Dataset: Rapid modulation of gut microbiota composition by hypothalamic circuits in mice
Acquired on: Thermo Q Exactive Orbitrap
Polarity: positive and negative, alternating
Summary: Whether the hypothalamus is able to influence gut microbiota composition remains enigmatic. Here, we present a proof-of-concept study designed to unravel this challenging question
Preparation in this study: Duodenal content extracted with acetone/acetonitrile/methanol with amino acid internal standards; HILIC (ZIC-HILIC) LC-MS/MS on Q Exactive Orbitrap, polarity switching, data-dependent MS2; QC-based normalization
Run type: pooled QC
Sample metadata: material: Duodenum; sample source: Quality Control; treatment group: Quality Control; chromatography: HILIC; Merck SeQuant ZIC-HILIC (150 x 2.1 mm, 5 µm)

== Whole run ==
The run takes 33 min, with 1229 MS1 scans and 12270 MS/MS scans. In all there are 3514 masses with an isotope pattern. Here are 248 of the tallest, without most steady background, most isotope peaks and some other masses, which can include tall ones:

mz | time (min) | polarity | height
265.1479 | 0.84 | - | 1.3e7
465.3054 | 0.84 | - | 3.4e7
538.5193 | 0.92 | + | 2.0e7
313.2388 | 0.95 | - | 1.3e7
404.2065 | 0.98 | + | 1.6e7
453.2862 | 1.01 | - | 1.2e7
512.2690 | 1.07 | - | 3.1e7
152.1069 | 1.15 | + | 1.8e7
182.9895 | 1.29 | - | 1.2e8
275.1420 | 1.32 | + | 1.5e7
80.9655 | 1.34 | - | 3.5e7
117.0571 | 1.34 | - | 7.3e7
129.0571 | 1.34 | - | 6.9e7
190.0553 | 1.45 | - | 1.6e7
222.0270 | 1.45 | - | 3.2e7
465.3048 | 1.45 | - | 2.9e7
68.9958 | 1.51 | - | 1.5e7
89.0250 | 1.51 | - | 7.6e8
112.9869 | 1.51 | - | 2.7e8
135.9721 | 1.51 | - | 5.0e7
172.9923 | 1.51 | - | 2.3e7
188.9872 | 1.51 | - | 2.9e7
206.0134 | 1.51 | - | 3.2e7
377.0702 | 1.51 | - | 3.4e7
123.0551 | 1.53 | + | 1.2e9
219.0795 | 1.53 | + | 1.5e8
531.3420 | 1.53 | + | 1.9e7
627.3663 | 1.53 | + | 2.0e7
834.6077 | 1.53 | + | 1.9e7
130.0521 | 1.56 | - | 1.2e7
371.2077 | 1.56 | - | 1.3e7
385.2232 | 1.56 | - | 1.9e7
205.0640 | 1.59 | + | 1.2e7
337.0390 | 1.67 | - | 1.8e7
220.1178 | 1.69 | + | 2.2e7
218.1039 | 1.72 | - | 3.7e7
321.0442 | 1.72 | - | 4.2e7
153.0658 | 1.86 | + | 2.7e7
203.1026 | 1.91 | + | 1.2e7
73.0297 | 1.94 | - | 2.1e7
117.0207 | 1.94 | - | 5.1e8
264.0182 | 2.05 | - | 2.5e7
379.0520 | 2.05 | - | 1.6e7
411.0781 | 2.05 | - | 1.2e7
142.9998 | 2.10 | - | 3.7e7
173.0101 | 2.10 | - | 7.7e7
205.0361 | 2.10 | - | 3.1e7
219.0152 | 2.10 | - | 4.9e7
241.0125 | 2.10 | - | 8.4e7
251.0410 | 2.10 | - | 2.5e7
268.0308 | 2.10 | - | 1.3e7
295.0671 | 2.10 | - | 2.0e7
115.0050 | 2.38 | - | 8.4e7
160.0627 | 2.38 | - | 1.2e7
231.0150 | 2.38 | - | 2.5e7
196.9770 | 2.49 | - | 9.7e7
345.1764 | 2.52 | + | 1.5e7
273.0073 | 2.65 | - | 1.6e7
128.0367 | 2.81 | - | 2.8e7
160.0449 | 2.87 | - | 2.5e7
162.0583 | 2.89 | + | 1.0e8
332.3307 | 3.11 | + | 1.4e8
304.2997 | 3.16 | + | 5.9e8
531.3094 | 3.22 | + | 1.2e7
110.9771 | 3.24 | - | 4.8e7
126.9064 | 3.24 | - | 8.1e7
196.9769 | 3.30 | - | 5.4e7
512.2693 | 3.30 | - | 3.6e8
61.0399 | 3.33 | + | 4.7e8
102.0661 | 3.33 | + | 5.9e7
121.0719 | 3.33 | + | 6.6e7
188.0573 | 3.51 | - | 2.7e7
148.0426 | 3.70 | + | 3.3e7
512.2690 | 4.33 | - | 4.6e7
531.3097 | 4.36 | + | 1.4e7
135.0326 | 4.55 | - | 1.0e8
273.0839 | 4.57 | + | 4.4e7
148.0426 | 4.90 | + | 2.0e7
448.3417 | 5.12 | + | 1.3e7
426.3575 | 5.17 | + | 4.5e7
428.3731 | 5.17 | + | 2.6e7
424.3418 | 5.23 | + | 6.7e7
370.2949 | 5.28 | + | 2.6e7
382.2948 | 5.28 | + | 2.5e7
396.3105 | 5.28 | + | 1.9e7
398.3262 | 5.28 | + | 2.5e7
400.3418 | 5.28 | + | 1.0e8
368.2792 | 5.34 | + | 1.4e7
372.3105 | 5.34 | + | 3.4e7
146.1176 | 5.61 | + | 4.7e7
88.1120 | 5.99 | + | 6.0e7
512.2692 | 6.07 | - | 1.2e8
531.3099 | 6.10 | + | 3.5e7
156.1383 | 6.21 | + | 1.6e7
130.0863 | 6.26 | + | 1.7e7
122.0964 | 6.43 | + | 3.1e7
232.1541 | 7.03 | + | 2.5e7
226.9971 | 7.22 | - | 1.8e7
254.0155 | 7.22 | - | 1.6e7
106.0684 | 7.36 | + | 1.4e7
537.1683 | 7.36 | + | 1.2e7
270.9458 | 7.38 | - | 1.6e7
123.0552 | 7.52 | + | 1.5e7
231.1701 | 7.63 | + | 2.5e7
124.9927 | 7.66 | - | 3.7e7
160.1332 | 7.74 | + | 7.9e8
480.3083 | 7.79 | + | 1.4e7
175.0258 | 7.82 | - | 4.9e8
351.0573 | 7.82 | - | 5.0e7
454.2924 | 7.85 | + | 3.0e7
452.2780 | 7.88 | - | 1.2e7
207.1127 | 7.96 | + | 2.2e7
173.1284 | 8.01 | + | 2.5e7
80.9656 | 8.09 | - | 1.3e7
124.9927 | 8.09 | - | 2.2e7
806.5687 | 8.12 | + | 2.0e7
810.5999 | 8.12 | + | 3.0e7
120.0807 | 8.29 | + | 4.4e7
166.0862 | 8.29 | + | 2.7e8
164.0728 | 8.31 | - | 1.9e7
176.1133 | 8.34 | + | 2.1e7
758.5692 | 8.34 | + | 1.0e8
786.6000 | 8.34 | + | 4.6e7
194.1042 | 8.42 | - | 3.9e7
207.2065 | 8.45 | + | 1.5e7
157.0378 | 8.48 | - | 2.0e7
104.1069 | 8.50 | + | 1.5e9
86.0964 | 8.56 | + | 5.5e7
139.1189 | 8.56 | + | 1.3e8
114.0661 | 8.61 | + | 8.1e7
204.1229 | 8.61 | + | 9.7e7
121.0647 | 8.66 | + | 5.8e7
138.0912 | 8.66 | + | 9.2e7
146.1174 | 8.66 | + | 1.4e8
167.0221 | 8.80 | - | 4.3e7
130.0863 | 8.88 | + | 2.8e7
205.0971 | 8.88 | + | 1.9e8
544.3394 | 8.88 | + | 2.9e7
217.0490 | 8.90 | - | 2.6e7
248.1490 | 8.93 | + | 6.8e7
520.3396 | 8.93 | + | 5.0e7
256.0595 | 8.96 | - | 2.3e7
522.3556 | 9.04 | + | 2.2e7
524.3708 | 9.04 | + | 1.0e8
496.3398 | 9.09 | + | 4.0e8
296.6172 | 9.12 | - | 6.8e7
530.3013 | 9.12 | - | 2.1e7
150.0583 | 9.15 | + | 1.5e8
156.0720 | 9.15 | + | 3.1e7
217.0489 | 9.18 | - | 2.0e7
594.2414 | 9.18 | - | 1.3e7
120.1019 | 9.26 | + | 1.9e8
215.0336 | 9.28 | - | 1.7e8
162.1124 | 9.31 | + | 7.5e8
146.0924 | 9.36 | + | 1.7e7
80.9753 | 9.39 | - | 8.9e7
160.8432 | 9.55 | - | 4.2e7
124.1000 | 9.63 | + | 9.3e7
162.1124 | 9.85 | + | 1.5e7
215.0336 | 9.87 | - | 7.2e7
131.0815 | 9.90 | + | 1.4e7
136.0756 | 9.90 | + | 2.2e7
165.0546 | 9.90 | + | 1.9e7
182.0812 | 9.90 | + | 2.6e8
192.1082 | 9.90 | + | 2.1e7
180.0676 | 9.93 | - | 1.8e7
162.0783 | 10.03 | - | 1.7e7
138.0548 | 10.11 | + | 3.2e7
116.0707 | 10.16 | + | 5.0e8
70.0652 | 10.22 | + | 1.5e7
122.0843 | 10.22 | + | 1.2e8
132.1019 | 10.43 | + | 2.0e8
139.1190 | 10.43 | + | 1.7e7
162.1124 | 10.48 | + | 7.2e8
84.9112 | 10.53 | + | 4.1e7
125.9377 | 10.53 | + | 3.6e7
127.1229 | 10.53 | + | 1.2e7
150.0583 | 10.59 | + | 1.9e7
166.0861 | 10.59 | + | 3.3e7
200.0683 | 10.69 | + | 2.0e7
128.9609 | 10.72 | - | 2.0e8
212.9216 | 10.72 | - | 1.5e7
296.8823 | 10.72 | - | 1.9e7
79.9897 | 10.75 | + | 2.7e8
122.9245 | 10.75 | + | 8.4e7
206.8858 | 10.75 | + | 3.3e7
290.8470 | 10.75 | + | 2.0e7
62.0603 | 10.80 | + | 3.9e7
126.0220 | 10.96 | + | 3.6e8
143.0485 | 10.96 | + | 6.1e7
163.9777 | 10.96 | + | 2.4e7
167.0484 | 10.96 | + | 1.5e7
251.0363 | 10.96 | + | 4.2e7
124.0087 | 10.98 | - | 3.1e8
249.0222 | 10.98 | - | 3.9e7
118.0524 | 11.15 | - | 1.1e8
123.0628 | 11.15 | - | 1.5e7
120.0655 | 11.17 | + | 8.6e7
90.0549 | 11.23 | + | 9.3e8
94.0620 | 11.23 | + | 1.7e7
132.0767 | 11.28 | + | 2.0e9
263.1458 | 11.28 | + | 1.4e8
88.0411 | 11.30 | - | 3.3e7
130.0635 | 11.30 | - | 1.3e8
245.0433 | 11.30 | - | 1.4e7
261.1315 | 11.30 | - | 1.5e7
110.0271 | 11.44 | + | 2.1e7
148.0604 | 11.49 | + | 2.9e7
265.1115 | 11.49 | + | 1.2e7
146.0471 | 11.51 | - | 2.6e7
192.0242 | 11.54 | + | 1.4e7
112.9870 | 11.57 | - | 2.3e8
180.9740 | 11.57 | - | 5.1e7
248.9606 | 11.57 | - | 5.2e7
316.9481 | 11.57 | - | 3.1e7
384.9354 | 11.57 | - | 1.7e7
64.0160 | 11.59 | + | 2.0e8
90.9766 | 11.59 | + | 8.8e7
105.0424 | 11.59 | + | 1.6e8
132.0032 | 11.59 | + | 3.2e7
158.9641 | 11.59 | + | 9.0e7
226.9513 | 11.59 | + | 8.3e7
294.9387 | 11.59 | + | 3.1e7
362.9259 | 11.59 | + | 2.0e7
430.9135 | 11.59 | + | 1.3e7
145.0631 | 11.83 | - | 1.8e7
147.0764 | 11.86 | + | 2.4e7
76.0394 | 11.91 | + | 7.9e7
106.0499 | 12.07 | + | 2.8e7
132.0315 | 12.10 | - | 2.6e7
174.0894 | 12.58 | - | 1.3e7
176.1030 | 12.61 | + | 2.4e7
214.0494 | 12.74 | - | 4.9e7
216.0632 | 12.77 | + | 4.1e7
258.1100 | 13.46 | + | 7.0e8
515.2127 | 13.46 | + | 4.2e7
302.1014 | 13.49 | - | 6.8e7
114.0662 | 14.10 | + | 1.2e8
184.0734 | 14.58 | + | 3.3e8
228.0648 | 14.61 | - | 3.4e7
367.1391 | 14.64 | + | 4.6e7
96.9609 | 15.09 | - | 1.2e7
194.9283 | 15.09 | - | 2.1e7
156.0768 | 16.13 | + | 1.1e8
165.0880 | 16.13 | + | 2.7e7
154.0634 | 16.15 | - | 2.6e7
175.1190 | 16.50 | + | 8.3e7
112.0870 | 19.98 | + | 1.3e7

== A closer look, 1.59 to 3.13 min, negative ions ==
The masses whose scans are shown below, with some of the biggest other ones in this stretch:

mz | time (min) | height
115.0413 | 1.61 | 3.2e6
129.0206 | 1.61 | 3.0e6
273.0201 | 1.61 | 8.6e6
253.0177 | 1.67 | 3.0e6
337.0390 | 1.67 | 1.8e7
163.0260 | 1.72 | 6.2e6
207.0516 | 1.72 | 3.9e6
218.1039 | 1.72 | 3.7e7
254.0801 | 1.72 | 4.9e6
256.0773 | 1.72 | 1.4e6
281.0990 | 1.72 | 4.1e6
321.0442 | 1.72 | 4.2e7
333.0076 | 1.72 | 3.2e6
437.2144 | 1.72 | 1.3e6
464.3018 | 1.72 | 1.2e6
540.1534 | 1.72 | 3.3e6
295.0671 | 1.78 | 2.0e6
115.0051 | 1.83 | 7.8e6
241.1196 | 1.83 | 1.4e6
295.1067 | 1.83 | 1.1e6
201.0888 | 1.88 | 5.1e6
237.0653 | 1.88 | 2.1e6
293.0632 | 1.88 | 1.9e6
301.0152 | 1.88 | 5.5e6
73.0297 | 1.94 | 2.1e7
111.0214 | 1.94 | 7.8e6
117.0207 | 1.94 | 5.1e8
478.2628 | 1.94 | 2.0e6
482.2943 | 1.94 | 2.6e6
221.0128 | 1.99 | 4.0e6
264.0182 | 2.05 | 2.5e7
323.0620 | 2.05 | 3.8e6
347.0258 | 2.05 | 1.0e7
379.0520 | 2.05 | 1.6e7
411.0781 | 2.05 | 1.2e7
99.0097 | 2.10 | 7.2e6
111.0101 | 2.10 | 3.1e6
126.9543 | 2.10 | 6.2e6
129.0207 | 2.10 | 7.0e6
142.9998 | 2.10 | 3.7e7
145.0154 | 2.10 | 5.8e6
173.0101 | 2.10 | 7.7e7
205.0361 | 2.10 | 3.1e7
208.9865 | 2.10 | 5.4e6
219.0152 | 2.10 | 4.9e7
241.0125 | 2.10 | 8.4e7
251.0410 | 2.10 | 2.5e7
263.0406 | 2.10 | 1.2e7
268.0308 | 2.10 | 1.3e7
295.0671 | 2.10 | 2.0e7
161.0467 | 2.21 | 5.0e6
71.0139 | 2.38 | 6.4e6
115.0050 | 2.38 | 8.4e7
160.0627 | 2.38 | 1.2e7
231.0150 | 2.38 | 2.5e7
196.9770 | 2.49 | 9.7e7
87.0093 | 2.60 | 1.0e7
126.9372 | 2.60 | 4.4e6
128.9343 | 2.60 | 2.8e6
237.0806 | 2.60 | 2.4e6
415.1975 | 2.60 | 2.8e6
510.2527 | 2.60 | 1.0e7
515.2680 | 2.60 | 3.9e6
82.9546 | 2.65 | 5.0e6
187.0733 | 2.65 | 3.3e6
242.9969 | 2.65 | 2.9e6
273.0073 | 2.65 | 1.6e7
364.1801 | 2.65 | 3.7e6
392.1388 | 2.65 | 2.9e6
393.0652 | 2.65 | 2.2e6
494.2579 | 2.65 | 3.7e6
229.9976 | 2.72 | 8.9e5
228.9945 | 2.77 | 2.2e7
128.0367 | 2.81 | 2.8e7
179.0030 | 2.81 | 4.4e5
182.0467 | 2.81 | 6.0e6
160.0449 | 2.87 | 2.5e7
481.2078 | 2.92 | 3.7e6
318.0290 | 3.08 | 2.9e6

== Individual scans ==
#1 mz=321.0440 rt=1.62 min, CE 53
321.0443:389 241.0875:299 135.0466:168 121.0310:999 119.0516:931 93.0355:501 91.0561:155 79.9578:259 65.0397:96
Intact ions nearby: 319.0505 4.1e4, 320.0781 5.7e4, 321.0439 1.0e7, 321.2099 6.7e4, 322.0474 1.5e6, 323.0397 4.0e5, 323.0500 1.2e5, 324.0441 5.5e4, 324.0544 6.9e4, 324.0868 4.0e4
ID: Ion formula C15H13O6S-; adduct and structure open.

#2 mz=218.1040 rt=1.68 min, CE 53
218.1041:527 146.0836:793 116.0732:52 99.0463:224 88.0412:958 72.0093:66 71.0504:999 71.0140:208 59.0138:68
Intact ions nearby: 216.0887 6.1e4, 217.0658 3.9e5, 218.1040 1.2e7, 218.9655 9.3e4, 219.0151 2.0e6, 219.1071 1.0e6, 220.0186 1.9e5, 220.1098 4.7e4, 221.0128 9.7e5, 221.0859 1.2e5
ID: Putatively pantothenic acid (C9H17NO5, [M-H]-): CC(C)(CO)C(O)C(=O)NCCC(=O)O Stereochemistry is not determined.
Peak formulas, by exact mass:
- m/z 59.0138 C2H3O2- acetate or sugar cross-ring ion
- m/z 71.0140 C3H3O2-
- m/z 71.0504 C4H7O- (piece *C(C)(C)CO)
- m/z 72.0093 C2H2NO2-
- m/z 88.0412 C3H6NO2-
- m/z 218.1041 C9H16NO5- precursor

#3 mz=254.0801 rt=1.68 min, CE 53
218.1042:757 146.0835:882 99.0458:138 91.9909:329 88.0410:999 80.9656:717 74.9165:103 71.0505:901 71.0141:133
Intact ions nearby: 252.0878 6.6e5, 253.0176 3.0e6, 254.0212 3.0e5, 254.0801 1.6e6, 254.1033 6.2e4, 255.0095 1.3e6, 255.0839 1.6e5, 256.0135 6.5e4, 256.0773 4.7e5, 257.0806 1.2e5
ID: Appears at about the same time as scan 2, and the two masses fit one molecule, C9H17NO5, as [M-H]- there and [M+Cl]- here. Likely pantothenic acid, CC(C)(CO)C(O)C(=O)NCCC(=O)O (C9H17NO5, [M+Cl]-). Estimated probability 0.86. Class: Organooxygen compounds.
Peak formulas, by exact mass:
- m/z 71.0141 C3H3O2-
- m/z 71.0505 C4H7O- (piece *C(C)(C)CO)
- m/z 88.0410 C3H6NO2-
- m/z 91.9909 C2H3ClNO-
- m/z 99.0458 C5H7O2-
- m/z 218.1042 C9H16NO5- (HCl lost)
Possible structures for C9H17NO5 [M+Cl]- (probability):
- pantothenic acid, CC(C)(CO)C(O)C(=O)NCCC(=O)O, p=86%
- other, p=14%

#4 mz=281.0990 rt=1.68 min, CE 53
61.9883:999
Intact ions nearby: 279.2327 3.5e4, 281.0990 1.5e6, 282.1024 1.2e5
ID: Appears at about the same time as scan 2, and the two masses fit one molecule, C9H17NO5, as [M-H]- there and [M+NO3]- here. The ion is then C9H17N2O8-.

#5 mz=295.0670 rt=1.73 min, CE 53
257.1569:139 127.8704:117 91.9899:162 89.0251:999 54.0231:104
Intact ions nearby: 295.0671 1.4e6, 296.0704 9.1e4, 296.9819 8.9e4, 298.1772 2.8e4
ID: Ion formula probably C10H15O10-. Estimated probability 0.68.
Peak formulas, by exact mass:
- m/z 89.0251 C3H5O3-

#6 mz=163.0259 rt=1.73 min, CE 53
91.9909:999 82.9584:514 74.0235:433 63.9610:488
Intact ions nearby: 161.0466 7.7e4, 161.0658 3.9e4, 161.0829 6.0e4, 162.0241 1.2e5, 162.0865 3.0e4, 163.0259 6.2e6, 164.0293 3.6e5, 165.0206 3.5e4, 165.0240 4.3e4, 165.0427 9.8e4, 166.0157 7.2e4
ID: Ion formula probably C6H3N4O2-.

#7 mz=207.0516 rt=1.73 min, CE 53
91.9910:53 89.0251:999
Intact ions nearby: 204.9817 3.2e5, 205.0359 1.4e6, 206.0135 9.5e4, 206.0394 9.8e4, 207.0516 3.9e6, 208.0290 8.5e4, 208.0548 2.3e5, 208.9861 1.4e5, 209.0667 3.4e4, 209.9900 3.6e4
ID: Likely formula C7H12O7 ([M-H]-, ion C7H11O7-). A better scan would help confirm this. Estimated probability 0.75.
Peak formulas, by exact mass:
- m/z 89.0251 C3H5O3-

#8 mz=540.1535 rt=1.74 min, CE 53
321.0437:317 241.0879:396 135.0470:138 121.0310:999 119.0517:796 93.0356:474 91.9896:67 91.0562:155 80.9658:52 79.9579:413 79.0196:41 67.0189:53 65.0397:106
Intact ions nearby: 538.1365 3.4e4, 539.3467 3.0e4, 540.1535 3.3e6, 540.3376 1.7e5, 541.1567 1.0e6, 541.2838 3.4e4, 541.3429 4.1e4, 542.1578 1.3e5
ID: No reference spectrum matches. No formula scored well. Low-mass fragments fit 67.0189 C4H3O-, 65.0397 C5H5-.

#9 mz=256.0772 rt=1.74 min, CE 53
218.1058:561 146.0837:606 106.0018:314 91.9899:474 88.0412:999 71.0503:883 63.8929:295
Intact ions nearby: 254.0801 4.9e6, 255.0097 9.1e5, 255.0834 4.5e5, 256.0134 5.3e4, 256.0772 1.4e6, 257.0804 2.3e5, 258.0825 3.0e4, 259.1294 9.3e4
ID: Likely pantothenic acid, CC(C)(CO)C(O)C(=O)NCCC(=O)O (C9H17NO5, [M+Cl]-). Estimated probability 0.80. Class: Organooxygen compounds. What was isolated is the M+2 isotope of that ion.

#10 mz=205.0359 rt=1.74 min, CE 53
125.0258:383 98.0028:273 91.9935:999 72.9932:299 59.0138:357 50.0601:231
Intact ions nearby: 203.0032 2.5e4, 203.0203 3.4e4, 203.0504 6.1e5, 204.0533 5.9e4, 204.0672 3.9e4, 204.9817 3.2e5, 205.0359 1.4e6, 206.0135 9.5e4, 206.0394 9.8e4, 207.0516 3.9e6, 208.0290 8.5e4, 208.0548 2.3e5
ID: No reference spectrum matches. No formula scored well. Precursor loses C5H8O4 to 72.9932. Low-mass fragments fit 72.9932 C2HO3-, 59.0138 C2H3O2-.

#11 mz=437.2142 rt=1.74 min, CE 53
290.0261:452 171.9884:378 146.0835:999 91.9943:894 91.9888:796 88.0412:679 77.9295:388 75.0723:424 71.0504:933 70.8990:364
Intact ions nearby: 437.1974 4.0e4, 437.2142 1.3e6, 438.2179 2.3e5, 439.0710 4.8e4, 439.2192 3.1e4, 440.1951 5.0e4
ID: Appears at about the same time as scan 2, and the two masses fit one molecule, C9H17NO5, as [M-H]- there and [2M-H]- here. That would make the ion C18H33N2O10-.

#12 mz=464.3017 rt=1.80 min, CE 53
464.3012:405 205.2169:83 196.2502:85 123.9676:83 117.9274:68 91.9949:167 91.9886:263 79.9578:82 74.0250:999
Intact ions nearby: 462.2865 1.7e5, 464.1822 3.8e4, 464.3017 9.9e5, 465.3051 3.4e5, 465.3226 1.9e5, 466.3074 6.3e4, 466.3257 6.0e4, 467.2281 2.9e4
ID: Likely formula C26H43NO6 ([M-H]-, ion C26H42NO6-). A better scan would help confirm this. Estimated probability 0.80.
Peak formulas, by exact mass:
- m/z 74.0250 C2H4NO2-
- m/z 464.3012 C26H42NO6- precursor
Possible structures for C26H43NO6 [M-H]- (probability):
- CC(CCC(=O)NCC(=O)O)C1CCC2C3CC(O)C4CC(O)CCC4(C)C3CC(O)C12C, p=20%
- glycohyocholic acid, CC(CCC(=O)NCC(=O)O)C1CCC2C3C(O)C(O)C4CC(O)CCC4(C)C3CCC12C, p=7%
- glycocholic acid, CC(CCC(=O)NCC(=O)O)C1CCC2C3C(O)CC4CC(O)CCC4(C)C3CC(O)C12C, p=5%
- CC(CCC(=O)NCC(=O)O)C1CCC2C3(O)CCC4CC(O)CCC4(C)C3CC(O)C12C, p=3%
- other, p=65%

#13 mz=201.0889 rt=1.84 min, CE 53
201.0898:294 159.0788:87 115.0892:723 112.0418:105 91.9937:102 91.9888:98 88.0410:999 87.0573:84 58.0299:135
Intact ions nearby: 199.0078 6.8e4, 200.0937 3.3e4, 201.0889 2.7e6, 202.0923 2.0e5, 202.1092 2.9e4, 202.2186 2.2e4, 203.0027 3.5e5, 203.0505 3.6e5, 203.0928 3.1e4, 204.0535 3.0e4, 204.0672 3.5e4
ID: Likely 2-[[(2S)-2-acetamidopropanoyl]amino]propanoic acid, CC(=O)NC(C)C(=O)NC(C)C(=O)O or a close isomer (C8H14N2O4, [M-H]-). Estimated probability 0.72. Class: Carboxylic acids and derivatives.
Peak formulas, by exact mass:
- m/z 58.0299 C2H4NO-
- m/z 87.0573 C3H7N2O-
- m/z 88.0410 C3H6NO2-
- m/z 201.0898 C8H13N2O4- precursor

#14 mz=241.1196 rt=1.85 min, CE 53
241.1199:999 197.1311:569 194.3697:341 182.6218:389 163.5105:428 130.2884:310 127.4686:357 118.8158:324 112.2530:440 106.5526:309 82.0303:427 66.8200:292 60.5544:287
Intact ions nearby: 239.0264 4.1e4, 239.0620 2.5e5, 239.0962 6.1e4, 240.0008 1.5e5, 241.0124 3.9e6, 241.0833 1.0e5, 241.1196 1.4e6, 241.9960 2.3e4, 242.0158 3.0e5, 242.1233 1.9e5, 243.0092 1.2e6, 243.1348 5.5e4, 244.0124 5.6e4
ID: Ion formula C11H17N2O4-; adduct and structure open. A better scan would help confirm this. Much of the strong signal is not assigned to this ion. The spectrum may be mixed.

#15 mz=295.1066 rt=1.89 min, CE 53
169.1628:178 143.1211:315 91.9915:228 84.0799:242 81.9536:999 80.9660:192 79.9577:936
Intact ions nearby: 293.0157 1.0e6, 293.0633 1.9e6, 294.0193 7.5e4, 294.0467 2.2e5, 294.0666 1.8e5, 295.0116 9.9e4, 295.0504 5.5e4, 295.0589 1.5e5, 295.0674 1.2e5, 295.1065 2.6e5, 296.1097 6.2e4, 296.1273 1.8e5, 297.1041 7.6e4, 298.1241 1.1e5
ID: Ion formula probably C11H20ClN2O5-. A better scan would help confirm this. Much of the strong signal is not assigned to this ion. The spectrum may be mixed.

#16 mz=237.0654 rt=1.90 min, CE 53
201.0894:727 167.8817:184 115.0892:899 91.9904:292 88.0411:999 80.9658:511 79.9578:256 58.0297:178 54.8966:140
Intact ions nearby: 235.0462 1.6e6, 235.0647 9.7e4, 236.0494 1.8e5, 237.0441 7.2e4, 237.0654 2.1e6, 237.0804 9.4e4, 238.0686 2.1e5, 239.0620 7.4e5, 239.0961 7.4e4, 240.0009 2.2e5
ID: Elutes with scan 13, and together they fit one molecule, C8H14N2O4, as [M-H]- there and [M+Cl]- here. So this ion is probably C8H14ClN2O4-.

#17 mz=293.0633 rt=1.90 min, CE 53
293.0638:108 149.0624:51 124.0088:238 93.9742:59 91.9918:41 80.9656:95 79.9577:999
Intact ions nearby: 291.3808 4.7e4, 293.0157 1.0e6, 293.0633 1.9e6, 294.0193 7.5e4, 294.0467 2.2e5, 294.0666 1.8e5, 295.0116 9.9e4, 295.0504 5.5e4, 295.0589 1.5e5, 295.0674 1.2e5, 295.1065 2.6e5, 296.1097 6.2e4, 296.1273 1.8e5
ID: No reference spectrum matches. Candidate ion formulas, none certain: C10H17N2O4S2-, score 0.21.

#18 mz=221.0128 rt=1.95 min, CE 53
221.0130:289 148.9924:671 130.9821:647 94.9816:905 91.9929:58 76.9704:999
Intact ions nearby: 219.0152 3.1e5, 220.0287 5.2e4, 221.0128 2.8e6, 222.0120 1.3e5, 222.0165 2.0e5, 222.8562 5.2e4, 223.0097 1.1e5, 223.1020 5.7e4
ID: Likely inorganic or metal-containing ion. Estimated probability 0.80.

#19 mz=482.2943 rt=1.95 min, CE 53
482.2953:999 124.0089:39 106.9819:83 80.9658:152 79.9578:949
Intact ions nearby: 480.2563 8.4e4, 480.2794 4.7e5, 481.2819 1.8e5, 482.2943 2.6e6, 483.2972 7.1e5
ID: Likely formula C26H45NO5S ([M-H]-, ion C26H44NO5S-). Estimated probability 0.99.
Peak formulas, by exact mass:
- m/z 80.9658 HO3S-
- m/z 106.9819 C2H3O3S-
- m/z 482.2953 C26H44NO5S- precursor
Possible structures for C26H45NO5S [M-H]- (probability):
- CC(CCC(=O)O)C1CCC2C3CCC4CC(NCCS(=O)(=O)O)CCC4(C)C3CCC12C, p=16%
- CC(CCC(=O)NCCS(=O)(=O)O)C1CCC2C3C(O)CC4CCCCC4(C)C3CCC12C, p=12%
- Taurolithocholic acid, CC(CCC(=O)NCCS(=O)(=O)O)C1CCC2C3CCC4CC(O)CCC4(C)C3CCC12C, p=5%
- other, p=67%

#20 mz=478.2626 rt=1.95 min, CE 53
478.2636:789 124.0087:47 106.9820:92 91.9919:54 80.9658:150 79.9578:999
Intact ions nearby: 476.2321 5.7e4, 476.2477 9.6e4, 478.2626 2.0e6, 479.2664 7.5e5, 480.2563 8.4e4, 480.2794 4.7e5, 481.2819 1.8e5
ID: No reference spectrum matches. Candidate ion formulas, none certain: C26H40NO5S-, score 0.16.

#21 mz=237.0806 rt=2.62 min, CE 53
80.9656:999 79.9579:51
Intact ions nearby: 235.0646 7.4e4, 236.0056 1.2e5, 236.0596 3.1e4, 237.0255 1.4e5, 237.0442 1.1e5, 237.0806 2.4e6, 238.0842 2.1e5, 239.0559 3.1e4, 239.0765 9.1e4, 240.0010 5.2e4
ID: Likely formula C9H18O5S ([M-H]-, ion C9H17O5S-). Estimated probability 0.96.
Peak formulas, by exact mass:
- m/z 80.9656 HO3S-
Possible structures for C9H18O5S [M-H]- (probability):
- CCCCCCOC(=O)CCS(=O)(=O)O (in silico), p=12%
- other, p=88%

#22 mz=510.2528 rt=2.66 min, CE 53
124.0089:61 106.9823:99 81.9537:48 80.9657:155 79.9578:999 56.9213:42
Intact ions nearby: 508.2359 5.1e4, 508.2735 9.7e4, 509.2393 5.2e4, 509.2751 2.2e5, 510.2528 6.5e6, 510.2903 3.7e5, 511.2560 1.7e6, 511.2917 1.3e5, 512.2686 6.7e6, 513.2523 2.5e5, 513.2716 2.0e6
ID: Ion formula probably C26H40NO7S-. Estimated probability 0.68. Class: Steroids and steroid derivatives.
Peak formulas, by exact mass:
- m/z 80.9657 HO3S-

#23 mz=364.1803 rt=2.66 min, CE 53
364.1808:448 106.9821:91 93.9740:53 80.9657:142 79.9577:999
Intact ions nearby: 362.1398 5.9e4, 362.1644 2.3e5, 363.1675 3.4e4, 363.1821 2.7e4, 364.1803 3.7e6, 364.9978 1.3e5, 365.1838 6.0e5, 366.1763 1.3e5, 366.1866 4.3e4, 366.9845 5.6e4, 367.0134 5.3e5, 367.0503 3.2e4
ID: Ion formula probably C16H30NO6S-. Estimated probability 0.60.
Peak formulas, by exact mass:
- m/z 80.9657 HO3S-
- m/z 364.1808 C16H30NO6S- precursor
Possible structures for C16H31NO6S [M-H]- (probability):
- O=C(O)CCCCCCCCCCCCC(=O)NCCS(=O)(=O)O (in silico), p=10%
- other, p=90%

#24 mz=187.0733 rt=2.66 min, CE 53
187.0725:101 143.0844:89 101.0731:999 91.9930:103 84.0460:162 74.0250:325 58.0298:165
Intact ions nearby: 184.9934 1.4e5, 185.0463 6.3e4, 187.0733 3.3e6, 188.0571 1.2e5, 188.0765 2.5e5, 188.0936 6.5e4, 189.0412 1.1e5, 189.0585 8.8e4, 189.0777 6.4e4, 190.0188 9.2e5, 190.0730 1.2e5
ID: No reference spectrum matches. No formula scored well. Precursor loses C3H2O3 to 101.0731, C5H7NO3 to 58.0298. Low-mass fragments fit 84.0460 C4H6NO-, 74.0250 C2H4NO2-, 58.0298 C2H4NO-. Commonly read as 74.0250 (glycinate), though other structures fit.

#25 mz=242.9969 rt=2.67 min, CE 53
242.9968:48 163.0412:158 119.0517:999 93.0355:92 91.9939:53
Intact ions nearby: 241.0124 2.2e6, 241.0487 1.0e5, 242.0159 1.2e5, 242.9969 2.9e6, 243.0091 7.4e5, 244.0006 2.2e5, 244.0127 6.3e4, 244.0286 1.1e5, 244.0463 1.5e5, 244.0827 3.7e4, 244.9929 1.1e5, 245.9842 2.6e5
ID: Likely formula C9H8O6S ([M-H]-, ion C9H7O6S-).

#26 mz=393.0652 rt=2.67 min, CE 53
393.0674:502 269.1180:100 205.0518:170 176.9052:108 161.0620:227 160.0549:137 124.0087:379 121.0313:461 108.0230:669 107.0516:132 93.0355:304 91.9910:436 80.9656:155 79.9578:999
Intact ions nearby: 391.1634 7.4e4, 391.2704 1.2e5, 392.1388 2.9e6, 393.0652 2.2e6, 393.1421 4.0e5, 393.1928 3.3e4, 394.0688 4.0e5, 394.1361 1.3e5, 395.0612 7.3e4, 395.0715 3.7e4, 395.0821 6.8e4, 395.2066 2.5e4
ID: Likely formula C18H18O8S ([M-H]-, ion C18H17O8S-). Estimated probability 0.73.
Peak formulas, by exact mass:
- m/z 80.9656 HO3S-
- m/z 93.0355 C6H5O-
- m/z 205.0518 C11H9O4-
- m/z 269.1180 C17H17O3-
- m/z 393.0674 C18H17O8S- precursor
Possible structures for C18H18O8S [M-H]- (probability):
- O=C1OCC(Cc2cccc(O)c2)C1Cc1cc(O)ccc1OS(=O)(=O)O (in silico), p=9%
- O=C1OCC(Cc2cc(O)ccc2OS(=O)(=O)O)C1Cc1cccc(O)c1 (in silico), p=3%
- other, p=88%

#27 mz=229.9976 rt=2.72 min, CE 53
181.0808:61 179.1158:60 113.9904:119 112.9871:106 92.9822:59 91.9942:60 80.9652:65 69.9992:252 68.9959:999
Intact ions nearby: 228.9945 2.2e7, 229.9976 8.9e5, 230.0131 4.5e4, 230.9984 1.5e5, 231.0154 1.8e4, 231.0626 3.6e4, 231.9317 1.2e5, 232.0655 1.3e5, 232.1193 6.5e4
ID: Ion formula C4H3F6O4-; adduct and structure open. What was isolated is the M+1 isotope of that ion. Estimated probability 0.92.

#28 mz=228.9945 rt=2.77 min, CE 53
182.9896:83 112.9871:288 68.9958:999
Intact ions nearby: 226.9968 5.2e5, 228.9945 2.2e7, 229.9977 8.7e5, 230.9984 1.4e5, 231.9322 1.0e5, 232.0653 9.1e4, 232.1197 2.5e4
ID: Ion formula probably C4H3F6O4-. Estimated probability 0.84.
Peak formulas, by exact mass:
- m/z 68.9958 CF3-
- m/z 182.9896 C3HF6O2- (CH2O2 lost)

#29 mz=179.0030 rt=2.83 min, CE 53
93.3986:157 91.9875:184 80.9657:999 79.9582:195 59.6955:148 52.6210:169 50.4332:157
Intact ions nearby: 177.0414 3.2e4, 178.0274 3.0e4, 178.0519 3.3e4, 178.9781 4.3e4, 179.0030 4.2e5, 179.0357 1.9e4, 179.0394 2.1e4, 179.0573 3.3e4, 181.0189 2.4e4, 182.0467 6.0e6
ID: Likely inorganic or metal-containing ion. Estimated probability 0.80.

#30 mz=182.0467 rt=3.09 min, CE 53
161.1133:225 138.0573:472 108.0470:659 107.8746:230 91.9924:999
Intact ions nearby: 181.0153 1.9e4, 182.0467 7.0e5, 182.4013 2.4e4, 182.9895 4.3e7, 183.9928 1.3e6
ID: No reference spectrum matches. No formula scored well. Precursor loses CO2 to 138.0573, C2H2O3 to 108.0470.

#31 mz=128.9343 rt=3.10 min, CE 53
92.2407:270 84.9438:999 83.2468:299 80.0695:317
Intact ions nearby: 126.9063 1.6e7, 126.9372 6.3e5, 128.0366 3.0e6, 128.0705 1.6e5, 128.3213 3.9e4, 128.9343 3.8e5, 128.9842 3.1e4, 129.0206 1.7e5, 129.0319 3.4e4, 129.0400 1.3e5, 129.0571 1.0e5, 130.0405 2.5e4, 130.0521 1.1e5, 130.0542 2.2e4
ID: Likely inorganic or metal-containing ion. A better scan would help confirm this. Estimated probability 0.78. The spectrum may be mixed.

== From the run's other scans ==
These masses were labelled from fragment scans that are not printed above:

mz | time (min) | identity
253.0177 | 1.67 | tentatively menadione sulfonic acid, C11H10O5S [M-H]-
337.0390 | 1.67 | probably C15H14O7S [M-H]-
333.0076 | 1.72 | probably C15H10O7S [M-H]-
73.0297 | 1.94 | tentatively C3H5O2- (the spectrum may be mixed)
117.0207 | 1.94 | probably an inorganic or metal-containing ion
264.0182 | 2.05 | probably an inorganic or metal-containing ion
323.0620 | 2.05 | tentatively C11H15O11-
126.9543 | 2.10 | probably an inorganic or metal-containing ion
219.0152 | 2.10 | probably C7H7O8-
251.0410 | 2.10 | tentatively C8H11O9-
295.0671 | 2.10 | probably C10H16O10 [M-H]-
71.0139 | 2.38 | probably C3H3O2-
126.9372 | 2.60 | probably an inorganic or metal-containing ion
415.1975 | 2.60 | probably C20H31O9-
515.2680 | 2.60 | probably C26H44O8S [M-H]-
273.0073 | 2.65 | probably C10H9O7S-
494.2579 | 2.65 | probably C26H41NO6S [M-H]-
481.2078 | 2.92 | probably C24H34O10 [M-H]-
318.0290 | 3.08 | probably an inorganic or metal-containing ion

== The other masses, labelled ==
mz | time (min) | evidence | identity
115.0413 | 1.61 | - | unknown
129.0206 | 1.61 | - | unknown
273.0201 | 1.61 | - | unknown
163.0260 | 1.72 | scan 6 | tentatively C6H3N4O2-
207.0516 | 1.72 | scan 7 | probably C7H12O7 [M-H]-
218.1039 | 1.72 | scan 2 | putatively pantothenic acid, C9H17NO5 [M-H]-
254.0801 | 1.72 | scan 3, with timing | probably [M+Cl]- of the molecule that gives 218.1039 (putatively pantothenic acid)
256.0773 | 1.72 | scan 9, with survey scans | probably an isotope peak of 254.0801
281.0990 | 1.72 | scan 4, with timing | probably [M+NO3]- of the molecule that gives 218.1039 (putatively pantothenic acid)
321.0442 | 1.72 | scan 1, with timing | probably C15H13O6S-, though it may just be [M+CF3COO]- of the molecule that gives 207.0516 (C7H12O7)
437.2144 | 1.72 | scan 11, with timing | probably [2M-H]- of the molecule that gives 218.1039 (putatively pantothenic acid)
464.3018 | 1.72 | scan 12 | probably C26H43NO6 [M-H]-
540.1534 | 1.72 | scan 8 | unknown
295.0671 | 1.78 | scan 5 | tentatively C10H15O10-
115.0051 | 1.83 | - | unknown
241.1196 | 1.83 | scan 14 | probably C11H17N2O4- (the spectrum may be mixed)
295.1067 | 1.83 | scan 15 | tentatively C11H20ClN2O5- (the spectrum may be mixed)
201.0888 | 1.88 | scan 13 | likely 2-[[(2S)-2-acetamidopropanoyl]amino]propanoic acid or an isomer, C8H14N2O4 [M-H]-
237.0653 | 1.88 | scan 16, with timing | probably [M+Cl]- of the molecule that gives 201.0888 (C8H14N2O4)
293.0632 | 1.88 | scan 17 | unknown
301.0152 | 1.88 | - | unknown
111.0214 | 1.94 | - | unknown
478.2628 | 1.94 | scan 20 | unknown
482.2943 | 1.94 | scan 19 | probably C26H45NO5S [M-H]-
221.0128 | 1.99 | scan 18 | probably an inorganic or metal-containing ion
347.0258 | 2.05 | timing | probably [2M-H]- of the molecule that gives 219.0152 (C6H6O6)
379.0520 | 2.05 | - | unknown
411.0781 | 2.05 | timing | probably [2M-H]- of the molecule that gives 251.0410 (tentatively C7H10O7)
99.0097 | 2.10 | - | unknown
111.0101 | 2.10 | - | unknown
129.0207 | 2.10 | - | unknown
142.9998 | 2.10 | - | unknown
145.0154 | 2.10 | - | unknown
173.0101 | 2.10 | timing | probably [M-H]- of the molecule that gives 219.0152 (C6H6O6)
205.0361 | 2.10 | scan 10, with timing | probably [M-H]- of the molecule that gives 251.0410 (tentatively C7H10O7)
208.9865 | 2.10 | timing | probably [M+Cl]- of the molecule that gives 219.0152 (C6H6O6)
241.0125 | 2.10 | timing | probably [M+Cl]- of the molecule that gives 251.0410 (tentatively C7H10O7)
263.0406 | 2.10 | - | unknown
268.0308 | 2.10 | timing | probably [M+NO3]- of the molecule that gives 251.0410 (tentatively C7H10O7)
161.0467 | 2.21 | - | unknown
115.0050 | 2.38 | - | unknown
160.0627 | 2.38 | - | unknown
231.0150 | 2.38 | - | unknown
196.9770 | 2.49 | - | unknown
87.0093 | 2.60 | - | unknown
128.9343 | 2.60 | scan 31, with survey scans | probably an isotope peak of 126.9372
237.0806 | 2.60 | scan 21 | probably C9H18O5S [M-H]-
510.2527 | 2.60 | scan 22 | tentatively C26H40NO7S-
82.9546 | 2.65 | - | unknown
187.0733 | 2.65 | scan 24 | unknown
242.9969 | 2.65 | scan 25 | probably C9H8O6S [M-H]-
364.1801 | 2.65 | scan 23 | tentatively C16H30NO6S-
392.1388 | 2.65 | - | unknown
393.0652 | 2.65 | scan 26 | probably C18H18O8S [M-H]-
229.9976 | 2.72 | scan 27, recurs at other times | perhaps an isotope peak of C4H3F6O4- (perhaps background, or a peak's tail)
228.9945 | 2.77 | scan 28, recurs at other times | tentatively C4H3F6O4- (perhaps background, or a peak's tail)
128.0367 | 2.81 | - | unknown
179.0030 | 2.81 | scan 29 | probably an inorganic or metal-containing ion
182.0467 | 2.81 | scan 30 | unknown
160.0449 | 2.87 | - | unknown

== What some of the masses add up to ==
- At 1.72 min, 4 masses probably come from one molecule, putatively pantothenic acid (C9H17NO5): 218.1039 [M-H]-, 254.0801 [M+Cl]-, 281.0990 [M+NO3]- and 437.2144 [2M-H]-.
- At 1.88 min, 2 masses probably come from one molecule, likely 2-[[(2S)-2-acetamidopropanoyl]amino]propanoic acid or an isomer (C8H14N2O4): 201.0888 [M-H]- and 237.0653 [M+Cl]-.
- At 2.10 min, 4 masses probably come from one molecule, C6H6O6: 219.0152 [M+HCOO]-, 173.0101 [M-H]-, 208.9865 [M+Cl]- and 347.0258 [2M-H]-.
- At 2.10 min, 5 masses probably come from one molecule, C7H10O7: 251.0410 [M+HCOO]-, 205.0361 [M-H]-, 241.0125 [M+Cl]-, 268.0308 [M+NO3]- and 411.0781 [2M-H]-.